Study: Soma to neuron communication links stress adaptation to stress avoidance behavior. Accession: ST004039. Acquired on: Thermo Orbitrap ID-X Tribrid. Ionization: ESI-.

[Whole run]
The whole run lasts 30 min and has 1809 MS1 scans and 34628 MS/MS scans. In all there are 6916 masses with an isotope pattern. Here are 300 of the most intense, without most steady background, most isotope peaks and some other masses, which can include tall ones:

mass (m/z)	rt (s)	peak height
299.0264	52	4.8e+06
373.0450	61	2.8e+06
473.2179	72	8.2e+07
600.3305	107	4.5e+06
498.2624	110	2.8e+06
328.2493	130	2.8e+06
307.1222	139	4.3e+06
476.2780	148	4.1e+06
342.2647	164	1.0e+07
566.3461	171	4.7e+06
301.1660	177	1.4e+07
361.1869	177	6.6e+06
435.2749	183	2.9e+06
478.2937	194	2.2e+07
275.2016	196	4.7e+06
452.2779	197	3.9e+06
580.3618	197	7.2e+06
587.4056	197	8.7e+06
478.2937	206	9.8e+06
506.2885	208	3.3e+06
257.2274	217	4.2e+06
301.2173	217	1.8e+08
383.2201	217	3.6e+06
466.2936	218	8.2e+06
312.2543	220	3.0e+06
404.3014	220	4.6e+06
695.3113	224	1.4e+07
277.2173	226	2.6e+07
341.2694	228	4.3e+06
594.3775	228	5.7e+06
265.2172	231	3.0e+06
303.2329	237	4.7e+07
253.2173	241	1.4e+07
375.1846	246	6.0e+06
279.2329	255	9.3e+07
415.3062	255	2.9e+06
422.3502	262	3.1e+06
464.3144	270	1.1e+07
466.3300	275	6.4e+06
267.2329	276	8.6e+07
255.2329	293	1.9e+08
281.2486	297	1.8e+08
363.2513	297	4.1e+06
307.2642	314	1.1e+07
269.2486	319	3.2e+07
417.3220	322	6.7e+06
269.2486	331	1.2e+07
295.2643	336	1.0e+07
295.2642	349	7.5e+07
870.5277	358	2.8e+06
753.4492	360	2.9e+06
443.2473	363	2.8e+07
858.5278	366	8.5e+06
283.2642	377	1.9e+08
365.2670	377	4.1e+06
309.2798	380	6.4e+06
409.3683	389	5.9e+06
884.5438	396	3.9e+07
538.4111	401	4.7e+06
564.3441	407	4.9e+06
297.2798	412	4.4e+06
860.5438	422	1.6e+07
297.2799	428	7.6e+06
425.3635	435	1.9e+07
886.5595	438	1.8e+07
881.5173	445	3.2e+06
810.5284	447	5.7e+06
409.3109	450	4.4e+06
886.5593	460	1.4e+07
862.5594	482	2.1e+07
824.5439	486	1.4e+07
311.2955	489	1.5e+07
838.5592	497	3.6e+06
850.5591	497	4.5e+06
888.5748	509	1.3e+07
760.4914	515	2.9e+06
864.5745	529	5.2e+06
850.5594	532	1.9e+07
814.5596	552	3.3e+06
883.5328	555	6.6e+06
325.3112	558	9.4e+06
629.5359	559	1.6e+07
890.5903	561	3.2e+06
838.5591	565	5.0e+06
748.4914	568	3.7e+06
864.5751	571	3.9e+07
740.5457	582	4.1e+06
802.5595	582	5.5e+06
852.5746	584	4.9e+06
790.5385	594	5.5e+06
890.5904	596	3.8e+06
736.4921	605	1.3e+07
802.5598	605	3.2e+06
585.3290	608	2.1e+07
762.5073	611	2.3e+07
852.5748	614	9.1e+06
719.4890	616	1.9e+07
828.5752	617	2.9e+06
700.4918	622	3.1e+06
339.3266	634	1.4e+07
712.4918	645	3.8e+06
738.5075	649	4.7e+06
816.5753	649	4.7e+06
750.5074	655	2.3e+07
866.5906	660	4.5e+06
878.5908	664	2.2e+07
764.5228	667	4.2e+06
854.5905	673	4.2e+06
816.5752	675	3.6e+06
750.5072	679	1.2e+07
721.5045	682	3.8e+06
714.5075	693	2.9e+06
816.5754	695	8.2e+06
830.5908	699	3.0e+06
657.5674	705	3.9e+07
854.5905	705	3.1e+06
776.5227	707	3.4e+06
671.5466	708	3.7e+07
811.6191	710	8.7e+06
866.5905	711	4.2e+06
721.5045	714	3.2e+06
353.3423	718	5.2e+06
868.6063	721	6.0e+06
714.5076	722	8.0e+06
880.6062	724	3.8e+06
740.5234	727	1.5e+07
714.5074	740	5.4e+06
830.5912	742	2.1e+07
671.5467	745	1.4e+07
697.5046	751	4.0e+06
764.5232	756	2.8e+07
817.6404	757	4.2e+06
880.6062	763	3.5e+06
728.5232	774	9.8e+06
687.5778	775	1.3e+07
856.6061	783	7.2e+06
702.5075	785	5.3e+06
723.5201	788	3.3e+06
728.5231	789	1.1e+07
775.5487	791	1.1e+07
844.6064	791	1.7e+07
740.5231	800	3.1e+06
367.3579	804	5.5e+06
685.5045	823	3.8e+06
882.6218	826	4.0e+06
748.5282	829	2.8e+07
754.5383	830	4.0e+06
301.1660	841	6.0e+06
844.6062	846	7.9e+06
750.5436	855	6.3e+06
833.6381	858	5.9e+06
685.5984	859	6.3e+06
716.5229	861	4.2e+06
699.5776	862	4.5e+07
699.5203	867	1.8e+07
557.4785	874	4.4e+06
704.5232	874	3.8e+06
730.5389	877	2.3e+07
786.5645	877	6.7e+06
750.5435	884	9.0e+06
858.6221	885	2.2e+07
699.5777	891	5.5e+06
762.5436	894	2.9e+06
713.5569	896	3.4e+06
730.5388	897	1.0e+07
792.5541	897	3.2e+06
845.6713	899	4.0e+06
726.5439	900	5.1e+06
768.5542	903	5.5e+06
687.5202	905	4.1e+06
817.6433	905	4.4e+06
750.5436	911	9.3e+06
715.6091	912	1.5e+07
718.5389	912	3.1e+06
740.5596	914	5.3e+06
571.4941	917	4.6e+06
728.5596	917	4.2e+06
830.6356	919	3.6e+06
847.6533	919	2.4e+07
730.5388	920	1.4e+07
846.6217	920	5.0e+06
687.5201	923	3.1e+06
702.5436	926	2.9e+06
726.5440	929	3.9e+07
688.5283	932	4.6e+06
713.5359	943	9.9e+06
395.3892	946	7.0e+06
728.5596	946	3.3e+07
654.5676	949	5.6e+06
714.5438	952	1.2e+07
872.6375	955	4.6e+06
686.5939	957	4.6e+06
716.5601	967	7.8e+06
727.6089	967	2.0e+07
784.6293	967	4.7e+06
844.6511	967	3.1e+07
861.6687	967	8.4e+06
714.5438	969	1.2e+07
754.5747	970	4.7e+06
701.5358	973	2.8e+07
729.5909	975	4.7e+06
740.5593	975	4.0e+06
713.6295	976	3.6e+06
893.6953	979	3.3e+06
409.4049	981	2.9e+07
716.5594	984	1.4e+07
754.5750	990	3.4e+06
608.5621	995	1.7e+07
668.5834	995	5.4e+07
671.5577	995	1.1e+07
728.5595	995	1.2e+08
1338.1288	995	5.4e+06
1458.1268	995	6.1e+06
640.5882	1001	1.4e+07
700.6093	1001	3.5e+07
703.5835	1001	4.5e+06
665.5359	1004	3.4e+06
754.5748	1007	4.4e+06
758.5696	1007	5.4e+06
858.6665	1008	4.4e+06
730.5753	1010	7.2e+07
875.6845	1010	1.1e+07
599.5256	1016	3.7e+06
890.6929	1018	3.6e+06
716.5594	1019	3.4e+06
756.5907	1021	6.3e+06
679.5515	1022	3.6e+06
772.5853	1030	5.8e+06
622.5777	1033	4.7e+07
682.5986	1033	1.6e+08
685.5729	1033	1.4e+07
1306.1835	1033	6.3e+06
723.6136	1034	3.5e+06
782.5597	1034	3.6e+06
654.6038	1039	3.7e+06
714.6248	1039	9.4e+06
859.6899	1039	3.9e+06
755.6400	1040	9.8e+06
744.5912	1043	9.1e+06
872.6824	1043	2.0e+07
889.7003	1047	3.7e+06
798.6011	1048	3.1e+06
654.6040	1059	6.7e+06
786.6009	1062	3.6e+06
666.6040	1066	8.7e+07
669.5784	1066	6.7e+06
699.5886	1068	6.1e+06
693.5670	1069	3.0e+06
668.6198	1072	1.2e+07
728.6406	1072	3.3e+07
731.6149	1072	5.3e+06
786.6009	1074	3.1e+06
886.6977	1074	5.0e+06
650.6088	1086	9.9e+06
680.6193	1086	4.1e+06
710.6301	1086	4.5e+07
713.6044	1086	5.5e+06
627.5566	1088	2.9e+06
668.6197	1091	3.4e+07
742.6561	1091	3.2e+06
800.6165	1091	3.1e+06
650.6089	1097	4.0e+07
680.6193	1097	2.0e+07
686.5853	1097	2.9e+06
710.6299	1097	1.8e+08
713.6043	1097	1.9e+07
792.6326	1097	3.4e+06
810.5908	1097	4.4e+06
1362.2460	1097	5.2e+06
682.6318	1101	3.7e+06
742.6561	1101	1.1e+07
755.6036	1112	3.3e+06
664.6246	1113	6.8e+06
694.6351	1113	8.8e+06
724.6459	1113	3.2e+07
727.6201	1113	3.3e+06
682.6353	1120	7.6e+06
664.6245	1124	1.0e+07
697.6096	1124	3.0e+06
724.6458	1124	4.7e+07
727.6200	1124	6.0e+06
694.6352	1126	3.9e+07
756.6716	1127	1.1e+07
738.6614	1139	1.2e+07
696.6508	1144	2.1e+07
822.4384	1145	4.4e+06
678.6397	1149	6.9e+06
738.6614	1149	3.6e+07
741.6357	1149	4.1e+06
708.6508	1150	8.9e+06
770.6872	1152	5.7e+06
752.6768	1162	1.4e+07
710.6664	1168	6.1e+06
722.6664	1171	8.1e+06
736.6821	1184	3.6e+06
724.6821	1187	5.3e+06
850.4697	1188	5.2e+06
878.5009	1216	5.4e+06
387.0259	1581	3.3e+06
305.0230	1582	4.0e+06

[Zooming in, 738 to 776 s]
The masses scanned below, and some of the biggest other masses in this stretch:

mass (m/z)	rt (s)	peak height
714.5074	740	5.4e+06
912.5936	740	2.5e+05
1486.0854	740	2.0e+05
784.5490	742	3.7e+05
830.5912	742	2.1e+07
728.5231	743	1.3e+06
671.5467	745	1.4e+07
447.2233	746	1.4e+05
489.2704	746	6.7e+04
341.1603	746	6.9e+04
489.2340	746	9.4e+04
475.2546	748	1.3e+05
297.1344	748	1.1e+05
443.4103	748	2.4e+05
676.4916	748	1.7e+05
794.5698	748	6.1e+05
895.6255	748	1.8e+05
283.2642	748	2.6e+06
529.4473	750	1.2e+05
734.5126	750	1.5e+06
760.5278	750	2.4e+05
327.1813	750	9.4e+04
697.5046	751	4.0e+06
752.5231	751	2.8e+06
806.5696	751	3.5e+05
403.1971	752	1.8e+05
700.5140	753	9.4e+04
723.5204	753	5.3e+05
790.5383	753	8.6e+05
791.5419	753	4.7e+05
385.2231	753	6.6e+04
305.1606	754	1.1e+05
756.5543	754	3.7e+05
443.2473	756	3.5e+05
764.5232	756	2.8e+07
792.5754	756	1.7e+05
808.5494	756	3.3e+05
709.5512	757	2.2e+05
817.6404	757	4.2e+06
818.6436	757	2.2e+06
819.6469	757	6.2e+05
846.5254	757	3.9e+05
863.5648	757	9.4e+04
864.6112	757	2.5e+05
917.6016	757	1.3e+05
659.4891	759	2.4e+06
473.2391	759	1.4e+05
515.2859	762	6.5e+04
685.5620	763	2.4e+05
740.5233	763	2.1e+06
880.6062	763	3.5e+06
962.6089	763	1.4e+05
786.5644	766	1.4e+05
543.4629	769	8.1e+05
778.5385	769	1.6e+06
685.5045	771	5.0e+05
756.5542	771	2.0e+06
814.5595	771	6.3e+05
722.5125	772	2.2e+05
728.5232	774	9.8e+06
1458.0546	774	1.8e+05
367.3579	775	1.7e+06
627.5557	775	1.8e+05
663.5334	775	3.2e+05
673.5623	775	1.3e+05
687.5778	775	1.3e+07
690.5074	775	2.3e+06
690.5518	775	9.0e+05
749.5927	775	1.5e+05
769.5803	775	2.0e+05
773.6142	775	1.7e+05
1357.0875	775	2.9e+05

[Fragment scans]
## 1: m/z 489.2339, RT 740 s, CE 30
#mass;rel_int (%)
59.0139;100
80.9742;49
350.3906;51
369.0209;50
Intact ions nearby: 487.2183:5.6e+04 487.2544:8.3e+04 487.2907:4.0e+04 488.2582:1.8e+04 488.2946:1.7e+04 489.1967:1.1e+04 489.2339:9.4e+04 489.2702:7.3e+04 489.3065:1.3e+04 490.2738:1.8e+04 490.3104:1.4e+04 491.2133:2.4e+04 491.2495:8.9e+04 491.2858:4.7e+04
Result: Tentative composition C23H37O11-. Another ion of the same compound would help confirm this. Some main peaks are unassigned, so the spectrum may be mixed. The spectrum may be mixed.

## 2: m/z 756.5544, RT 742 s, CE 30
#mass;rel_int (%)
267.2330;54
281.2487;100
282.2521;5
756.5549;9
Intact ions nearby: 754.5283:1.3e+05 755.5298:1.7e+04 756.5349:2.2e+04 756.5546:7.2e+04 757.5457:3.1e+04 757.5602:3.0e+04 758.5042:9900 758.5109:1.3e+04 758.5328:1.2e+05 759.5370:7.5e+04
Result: Ion C42H79NO8P-, likely [M-H]- of C42H80NO8P; structure open. Class: Glycerophospholipids.
Fragment ions: 756.5549 C42H79NO8P- (precursor); 281.2487 C18H33O2-; 267.2330 C17H31O2-

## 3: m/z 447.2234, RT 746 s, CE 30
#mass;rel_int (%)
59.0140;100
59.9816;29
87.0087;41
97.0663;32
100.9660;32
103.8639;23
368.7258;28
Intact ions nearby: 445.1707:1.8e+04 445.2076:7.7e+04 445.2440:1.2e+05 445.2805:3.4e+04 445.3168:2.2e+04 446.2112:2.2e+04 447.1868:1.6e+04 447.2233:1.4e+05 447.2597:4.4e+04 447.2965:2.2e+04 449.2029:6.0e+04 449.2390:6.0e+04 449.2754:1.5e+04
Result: Tentative composition C21H35O10-.
Fragment ions: 97.0663 C6H9O-; 87.0087 C3H3O3-; 59.0140 C2H3O2-

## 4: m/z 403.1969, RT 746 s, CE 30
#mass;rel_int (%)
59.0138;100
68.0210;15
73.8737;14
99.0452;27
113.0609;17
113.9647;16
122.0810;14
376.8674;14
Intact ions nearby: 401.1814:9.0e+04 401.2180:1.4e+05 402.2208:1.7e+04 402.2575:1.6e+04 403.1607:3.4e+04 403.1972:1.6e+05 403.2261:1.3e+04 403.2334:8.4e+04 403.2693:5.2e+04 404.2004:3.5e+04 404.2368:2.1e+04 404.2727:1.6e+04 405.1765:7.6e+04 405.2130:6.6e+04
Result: Tentative composition C19H31O9-. The spectrum may be mixed.
Fragment ions: 113.0609 C6H9O2-; 99.0452 C5H7O2-; 59.0138 C2H3O2-

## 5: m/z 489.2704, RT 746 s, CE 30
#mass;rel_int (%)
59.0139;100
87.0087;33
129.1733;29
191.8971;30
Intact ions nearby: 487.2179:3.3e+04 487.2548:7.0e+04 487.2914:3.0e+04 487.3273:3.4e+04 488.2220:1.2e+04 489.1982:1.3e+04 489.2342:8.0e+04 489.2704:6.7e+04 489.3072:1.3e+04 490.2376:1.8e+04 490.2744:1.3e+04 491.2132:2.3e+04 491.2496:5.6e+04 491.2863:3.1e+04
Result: Tentative composition C24H41O10-. Another ion of the same compound would help confirm this. The spectrum may be mixed.
Fragment ions: 87.0087 C3H3O3-; 59.0139 C2H3O2-

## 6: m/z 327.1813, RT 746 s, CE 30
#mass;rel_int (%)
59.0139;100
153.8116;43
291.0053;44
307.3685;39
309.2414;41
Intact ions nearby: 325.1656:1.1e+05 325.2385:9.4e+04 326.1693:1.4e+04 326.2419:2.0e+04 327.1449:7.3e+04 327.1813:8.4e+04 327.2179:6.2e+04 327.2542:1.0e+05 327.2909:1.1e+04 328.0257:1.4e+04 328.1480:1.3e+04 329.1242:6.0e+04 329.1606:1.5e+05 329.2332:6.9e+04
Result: Composition C17H27O6-; not identified further. This scan alone may not settle the call. The spectrum may be mixed.

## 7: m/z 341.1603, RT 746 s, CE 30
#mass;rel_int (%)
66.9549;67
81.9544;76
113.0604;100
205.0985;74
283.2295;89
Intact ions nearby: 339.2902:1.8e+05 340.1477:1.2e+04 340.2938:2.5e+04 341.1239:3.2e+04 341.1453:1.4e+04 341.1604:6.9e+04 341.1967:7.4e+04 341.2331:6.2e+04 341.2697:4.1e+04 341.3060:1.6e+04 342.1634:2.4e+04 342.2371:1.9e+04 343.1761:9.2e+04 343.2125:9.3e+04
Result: Tentative composition C17H25O7-. The spectrum may be mixed.

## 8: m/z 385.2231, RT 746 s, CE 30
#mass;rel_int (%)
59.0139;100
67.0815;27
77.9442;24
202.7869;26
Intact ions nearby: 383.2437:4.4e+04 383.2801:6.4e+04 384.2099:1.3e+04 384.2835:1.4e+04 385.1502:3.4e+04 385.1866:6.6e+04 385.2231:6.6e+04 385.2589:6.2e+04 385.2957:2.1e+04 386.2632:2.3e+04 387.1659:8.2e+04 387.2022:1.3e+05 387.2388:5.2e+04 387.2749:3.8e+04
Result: Tentative composition C20H33O7-. The spectrum may be mixed.
Fragment ions: 59.0139 C2H3O2-

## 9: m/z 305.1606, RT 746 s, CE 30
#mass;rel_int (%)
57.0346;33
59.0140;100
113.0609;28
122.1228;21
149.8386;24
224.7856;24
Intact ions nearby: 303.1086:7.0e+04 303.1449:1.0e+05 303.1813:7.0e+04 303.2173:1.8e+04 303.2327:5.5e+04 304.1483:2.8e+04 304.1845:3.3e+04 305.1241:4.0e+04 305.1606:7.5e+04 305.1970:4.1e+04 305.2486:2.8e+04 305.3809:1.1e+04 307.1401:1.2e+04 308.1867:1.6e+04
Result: Tentative composition C14H25O7-. The spectrum may be mixed.
Fragment ions: 113.0609 C6H9O2-; 59.0140 C2H3O2-; 57.0346 C3H5O-

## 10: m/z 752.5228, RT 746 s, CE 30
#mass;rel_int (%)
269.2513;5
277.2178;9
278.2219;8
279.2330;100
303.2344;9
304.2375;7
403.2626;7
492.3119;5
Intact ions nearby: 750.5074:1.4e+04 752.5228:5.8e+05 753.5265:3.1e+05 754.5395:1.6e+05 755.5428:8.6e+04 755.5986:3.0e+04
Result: Ion C42H75NO8P-, likely [M-H]- of C42H76NO8P; structure open. Class: Glycerophospholipids.
Fragment ions: 403.2626 C21H40O5P-; 279.2330 C18H31O2-; 277.2178 C18H29O2-
Structure candidates for C42H76NO8P [M-H]-, most likely first: 13% CCCCCC=CCC=CCCCCCCCC(=O)OCC(COP(=O)(O)OCCNC)OC(=O)CCCCCCCC=CCC=CCCCCC; 87% something else

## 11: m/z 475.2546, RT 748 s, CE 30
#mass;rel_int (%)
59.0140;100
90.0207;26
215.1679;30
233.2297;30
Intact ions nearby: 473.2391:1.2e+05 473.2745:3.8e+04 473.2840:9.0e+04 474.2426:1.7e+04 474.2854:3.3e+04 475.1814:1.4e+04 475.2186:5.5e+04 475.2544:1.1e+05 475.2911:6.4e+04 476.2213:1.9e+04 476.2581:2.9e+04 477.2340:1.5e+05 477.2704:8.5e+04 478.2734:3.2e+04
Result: Composition C23H39O10-; not identified further. This scan alone may not settle the call. The spectrum may be mixed.
Fragment ions: 59.0140 C2H3O2-

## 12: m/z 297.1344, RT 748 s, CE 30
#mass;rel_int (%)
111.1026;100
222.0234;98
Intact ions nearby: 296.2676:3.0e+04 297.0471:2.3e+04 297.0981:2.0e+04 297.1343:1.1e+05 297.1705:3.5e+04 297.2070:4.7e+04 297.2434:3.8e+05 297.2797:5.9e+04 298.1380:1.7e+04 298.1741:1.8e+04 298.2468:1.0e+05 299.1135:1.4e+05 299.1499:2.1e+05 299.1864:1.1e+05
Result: Tentative composition C15H21O6-. This scan alone may not settle the call. The spectrum may be mixed.

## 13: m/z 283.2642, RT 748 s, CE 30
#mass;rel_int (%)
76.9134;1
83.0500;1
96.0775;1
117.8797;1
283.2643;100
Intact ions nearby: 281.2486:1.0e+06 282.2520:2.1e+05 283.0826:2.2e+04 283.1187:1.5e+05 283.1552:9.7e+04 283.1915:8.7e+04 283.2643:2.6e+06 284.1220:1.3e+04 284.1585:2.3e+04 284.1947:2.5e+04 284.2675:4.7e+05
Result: Composition C18H35O2-; not identified further. May be an in-source fragment.

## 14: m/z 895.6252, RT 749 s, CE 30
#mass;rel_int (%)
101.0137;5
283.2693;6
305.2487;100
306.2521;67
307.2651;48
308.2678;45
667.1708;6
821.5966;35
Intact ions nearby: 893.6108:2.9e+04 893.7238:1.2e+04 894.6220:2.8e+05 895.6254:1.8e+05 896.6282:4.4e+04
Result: Lipid PC 40:5 (C48H86NO8P, [M+CH3COO]-); chains and positions are not fixed. The selected precursor is its M+1 isotope peak.

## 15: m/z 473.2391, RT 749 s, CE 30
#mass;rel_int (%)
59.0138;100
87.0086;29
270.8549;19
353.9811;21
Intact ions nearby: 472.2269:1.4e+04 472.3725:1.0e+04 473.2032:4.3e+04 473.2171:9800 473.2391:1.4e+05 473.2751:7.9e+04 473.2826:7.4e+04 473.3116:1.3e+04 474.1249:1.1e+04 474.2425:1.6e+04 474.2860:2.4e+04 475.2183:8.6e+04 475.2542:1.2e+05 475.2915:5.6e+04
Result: Tentative composition C23H37O10-. Another ion of the same compound would help confirm this. The spectrum may be mixed.
Fragment ions: 87.0086 C3H3O3-; 59.0138 C2H3O2-

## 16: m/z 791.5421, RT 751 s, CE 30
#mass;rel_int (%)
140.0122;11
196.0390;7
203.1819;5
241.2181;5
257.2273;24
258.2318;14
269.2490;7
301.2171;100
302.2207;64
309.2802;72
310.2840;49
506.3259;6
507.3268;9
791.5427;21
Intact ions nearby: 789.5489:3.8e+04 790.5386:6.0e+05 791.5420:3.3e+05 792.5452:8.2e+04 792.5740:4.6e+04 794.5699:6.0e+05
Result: Tentatively the lipid PE 40:6 (C45H78NO8P, [M-H]-). The selected precursor is its M+1 isotope peak.

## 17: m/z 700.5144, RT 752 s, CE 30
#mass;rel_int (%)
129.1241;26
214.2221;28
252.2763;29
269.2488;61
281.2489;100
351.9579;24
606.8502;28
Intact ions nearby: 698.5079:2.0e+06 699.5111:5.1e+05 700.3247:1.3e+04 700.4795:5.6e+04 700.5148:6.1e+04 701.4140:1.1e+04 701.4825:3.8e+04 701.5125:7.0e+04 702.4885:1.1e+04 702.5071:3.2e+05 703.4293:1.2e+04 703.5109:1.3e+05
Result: No confident match or formula. The spectrum may be mixed.

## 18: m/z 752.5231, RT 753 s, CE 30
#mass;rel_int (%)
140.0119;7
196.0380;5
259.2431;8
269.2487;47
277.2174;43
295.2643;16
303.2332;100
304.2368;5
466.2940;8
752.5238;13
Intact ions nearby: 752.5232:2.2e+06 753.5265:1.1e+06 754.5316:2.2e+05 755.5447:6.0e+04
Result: Lipid: PE 37:4 (C42H76NO8P, [M-H]-).
Fragment ions: 752.5238 C42H75NO8P- (precursor); 466.2940 C22H45NO7P-; 303.2332 C20H31O2-; 295.2643 C19H35O2-; 277.2174 C18H29O2-; 269.2487 C17H33O2-; 259.2431 C19H31-; 196.0380 C5H11NO5P-; 140.0119 C2H7NO4P-

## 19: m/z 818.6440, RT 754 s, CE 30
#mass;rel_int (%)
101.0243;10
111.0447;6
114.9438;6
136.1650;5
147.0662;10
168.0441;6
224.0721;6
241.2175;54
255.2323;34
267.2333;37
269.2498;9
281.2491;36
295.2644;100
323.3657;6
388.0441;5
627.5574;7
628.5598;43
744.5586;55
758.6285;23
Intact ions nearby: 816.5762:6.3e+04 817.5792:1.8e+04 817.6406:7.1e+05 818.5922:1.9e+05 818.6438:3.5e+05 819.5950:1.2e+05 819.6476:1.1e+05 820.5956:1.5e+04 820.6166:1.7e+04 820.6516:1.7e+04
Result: Not annotated.

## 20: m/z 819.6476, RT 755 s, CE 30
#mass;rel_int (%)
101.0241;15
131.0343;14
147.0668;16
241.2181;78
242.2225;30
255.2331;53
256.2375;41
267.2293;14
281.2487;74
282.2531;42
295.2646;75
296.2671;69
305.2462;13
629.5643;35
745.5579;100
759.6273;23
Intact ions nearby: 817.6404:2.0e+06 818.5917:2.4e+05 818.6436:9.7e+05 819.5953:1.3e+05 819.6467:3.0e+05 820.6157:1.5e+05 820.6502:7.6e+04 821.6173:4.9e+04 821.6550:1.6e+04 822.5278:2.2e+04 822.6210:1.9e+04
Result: Losses from the precursor: C2H4O2 to 759.6273.

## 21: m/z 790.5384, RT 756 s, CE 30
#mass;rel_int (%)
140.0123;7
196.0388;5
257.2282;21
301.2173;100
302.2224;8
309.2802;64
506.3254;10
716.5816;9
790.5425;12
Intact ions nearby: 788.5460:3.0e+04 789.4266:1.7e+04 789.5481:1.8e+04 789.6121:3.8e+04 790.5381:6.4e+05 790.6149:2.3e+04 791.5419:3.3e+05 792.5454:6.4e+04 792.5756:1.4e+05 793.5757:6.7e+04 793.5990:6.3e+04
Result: Level 3: PE 20:1_20:5 | C45H78NO8P | [M-H]-. Chain lengths come from the fragments; sn-positions and double-bond positions are open.
Fragment ions: 790.5425 C45H77NO8P- (precursor); 506.3254 C25H49NO7P-; 309.2802 C20H37O2-; 301.2173 C20H29O2-; 257.2282 C19H29-; 196.0388 C5H11NO5P-; 140.0123 C2H7NO4P-

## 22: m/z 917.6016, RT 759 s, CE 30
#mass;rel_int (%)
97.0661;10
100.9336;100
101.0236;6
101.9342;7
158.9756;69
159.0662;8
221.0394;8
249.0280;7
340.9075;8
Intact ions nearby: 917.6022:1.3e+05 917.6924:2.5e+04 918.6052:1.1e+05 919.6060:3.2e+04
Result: Unknown.

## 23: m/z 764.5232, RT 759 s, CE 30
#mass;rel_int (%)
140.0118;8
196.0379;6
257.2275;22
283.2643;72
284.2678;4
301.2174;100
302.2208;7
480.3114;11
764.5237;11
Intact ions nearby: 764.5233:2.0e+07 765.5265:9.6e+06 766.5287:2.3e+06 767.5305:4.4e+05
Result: [M-H]- of PE 18:0_20:5, C43H76NO8P (rule-based lipid annotation).
Fragment ions: 764.5237 C43H75NO8P- (precursor); 301.2174 C20H29O2-; 283.2643 C18H35O2-; 257.2275 C19H29-; 196.0379 C5H11NO5P-; 140.0118 C2H7NO4P-

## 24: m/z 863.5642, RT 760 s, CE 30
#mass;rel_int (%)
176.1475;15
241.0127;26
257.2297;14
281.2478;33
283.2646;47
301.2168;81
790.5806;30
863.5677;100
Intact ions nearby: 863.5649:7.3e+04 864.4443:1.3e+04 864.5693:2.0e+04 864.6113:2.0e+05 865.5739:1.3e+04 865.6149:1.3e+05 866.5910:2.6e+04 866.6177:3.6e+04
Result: Level 3: PI 18:0_18:1 | C45H85O13P | [M-H]-.
Fragment ions: 863.5677 C45H84O13P- (precursor); 301.2168 C20H29O2-; 283.2646 C18H35O2-; 281.2478 C18H33O2-; 241.0127 C6H10O8P-

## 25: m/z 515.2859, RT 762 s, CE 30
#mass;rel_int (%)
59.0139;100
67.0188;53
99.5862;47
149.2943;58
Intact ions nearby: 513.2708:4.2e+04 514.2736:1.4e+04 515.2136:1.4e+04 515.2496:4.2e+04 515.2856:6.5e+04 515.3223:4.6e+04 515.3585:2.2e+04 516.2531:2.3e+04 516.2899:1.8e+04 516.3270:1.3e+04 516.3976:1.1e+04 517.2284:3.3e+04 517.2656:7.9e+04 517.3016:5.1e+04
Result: Tentative composition C26H43O10-. Another ion of the same compound would help confirm this. The spectrum may be mixed.
Fragment ions: 67.0188 C4H3O-; 59.0139 C2H3O2-

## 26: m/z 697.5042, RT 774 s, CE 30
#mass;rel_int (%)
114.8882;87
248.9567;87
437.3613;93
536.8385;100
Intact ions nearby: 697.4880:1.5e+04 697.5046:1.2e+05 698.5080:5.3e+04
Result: Likely inorganic or metal-containing ion.

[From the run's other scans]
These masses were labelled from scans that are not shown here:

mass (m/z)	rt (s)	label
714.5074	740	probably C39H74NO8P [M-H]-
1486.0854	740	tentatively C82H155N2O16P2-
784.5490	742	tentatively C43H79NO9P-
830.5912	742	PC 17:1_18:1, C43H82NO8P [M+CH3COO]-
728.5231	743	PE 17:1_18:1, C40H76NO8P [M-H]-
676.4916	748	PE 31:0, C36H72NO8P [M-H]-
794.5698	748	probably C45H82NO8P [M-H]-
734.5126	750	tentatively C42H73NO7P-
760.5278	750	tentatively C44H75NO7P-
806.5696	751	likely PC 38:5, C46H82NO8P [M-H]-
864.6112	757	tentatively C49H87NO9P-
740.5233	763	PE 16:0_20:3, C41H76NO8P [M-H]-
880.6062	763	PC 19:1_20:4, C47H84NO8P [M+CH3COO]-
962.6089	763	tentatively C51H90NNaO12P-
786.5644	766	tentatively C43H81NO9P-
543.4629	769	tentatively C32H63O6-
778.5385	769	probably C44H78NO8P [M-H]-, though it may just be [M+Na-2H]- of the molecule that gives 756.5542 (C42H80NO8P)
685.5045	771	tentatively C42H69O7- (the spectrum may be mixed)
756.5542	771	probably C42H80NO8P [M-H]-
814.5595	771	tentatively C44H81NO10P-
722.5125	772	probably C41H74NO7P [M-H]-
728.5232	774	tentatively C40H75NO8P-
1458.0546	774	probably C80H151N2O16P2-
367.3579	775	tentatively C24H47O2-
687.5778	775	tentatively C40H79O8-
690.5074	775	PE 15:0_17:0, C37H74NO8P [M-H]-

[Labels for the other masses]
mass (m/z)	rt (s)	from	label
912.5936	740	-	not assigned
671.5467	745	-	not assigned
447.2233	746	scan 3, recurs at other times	tentatively C21H35O10- (perhaps background, or a peak's tail)
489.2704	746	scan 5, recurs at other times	tentatively C24H41O10- (the spectrum may be mixed) (perhaps background, or a peak's tail)
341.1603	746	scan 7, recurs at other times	tentatively C17H25O7- (the spectrum may be mixed) (perhaps background, or a peak's tail)
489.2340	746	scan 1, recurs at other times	tentatively C23H37O11- (the spectrum may be mixed) (perhaps background, or a peak's tail)
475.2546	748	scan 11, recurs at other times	probably C23H39O10- (the spectrum may be mixed) (perhaps background, or a peak's tail)
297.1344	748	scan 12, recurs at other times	tentatively C15H21O6- (the spectrum may be mixed) (perhaps background, or a peak's tail)
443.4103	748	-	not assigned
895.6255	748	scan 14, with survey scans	probably an isotope peak of 894.6219
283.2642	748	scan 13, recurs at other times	probably C18H35O2- (perhaps background, or a peak's tail)
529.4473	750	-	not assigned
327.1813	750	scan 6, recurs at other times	probably C17H27O6- (the spectrum may be mixed) (perhaps background, or a peak's tail)
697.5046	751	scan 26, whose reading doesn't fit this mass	not assigned
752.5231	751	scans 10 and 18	PE 37:4, C42H76NO8P [M-H]-
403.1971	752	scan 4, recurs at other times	tentatively C19H31O9- (the spectrum may be mixed) (perhaps background, or a peak's tail)
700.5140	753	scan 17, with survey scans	probably an isotope peak of 697.5046
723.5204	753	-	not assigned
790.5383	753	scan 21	PE 20:1_20:5, C45H78NO8P [M-H]-
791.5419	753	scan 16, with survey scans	probably an isotope peak of 790.5383
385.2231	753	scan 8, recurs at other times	tentatively C20H33O7- (the spectrum may be mixed) (perhaps background, or a peak's tail)
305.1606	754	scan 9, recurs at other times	tentatively C14H25O7- (the spectrum may be mixed) (perhaps background, or a peak's tail)
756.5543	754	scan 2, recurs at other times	probably C42H80NO8P [M-H]- (perhaps background, or a peak's tail)
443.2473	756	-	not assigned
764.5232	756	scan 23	PE 18:0_20:5, C43H76NO8P [M-H]-
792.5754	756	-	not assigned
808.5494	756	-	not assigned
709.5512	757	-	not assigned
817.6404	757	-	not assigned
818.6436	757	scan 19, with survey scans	probably an isotope peak of 817.6404
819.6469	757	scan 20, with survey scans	probably an isotope peak of 817.6404
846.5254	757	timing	probably [M-H+CH3COONa]- of the molecule that gives 764.5232 (PE 18:0_20:5)
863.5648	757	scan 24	PI 18:0_18:1, C45H85O13P [M-H]-
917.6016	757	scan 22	not assigned
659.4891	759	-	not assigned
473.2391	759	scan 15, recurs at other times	tentatively C23H37O10- (the spectrum may be mixed) (perhaps background, or a peak's tail)
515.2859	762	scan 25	tentatively C26H43O10- (the spectrum may be mixed)
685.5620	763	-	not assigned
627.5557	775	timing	probably [M-H]- of the molecule that gives 687.5778 (tentatively C38H76O6)
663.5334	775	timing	probably [M+Cl]- of the molecule that gives 687.5778 (tentatively C38H76O6)
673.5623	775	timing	probably [M+HCOO]- of the molecule that gives 687.5778 (tentatively C38H76O6)
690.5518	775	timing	probably [M+NO3]- of the molecule that gives 687.5778 (tentatively C38H76O6)
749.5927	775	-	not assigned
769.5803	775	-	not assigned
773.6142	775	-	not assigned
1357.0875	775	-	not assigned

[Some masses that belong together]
- At 756 s, 2 masses probably come from one molecule, PE 18:0_20:5 (C43H76NO8P): 764.5232 [M-H]- and 846.5254 [M-H+CH3COONa]-.
- At 775 s, 5 masses probably come from one molecule, C38H76O6: 687.5778 [M+CH3COO]-, 627.5557 [M-H]-, 673.5623 [M+HCOO]-, 663.5334 [M+Cl]- and 690.5518 [M+NO3]-.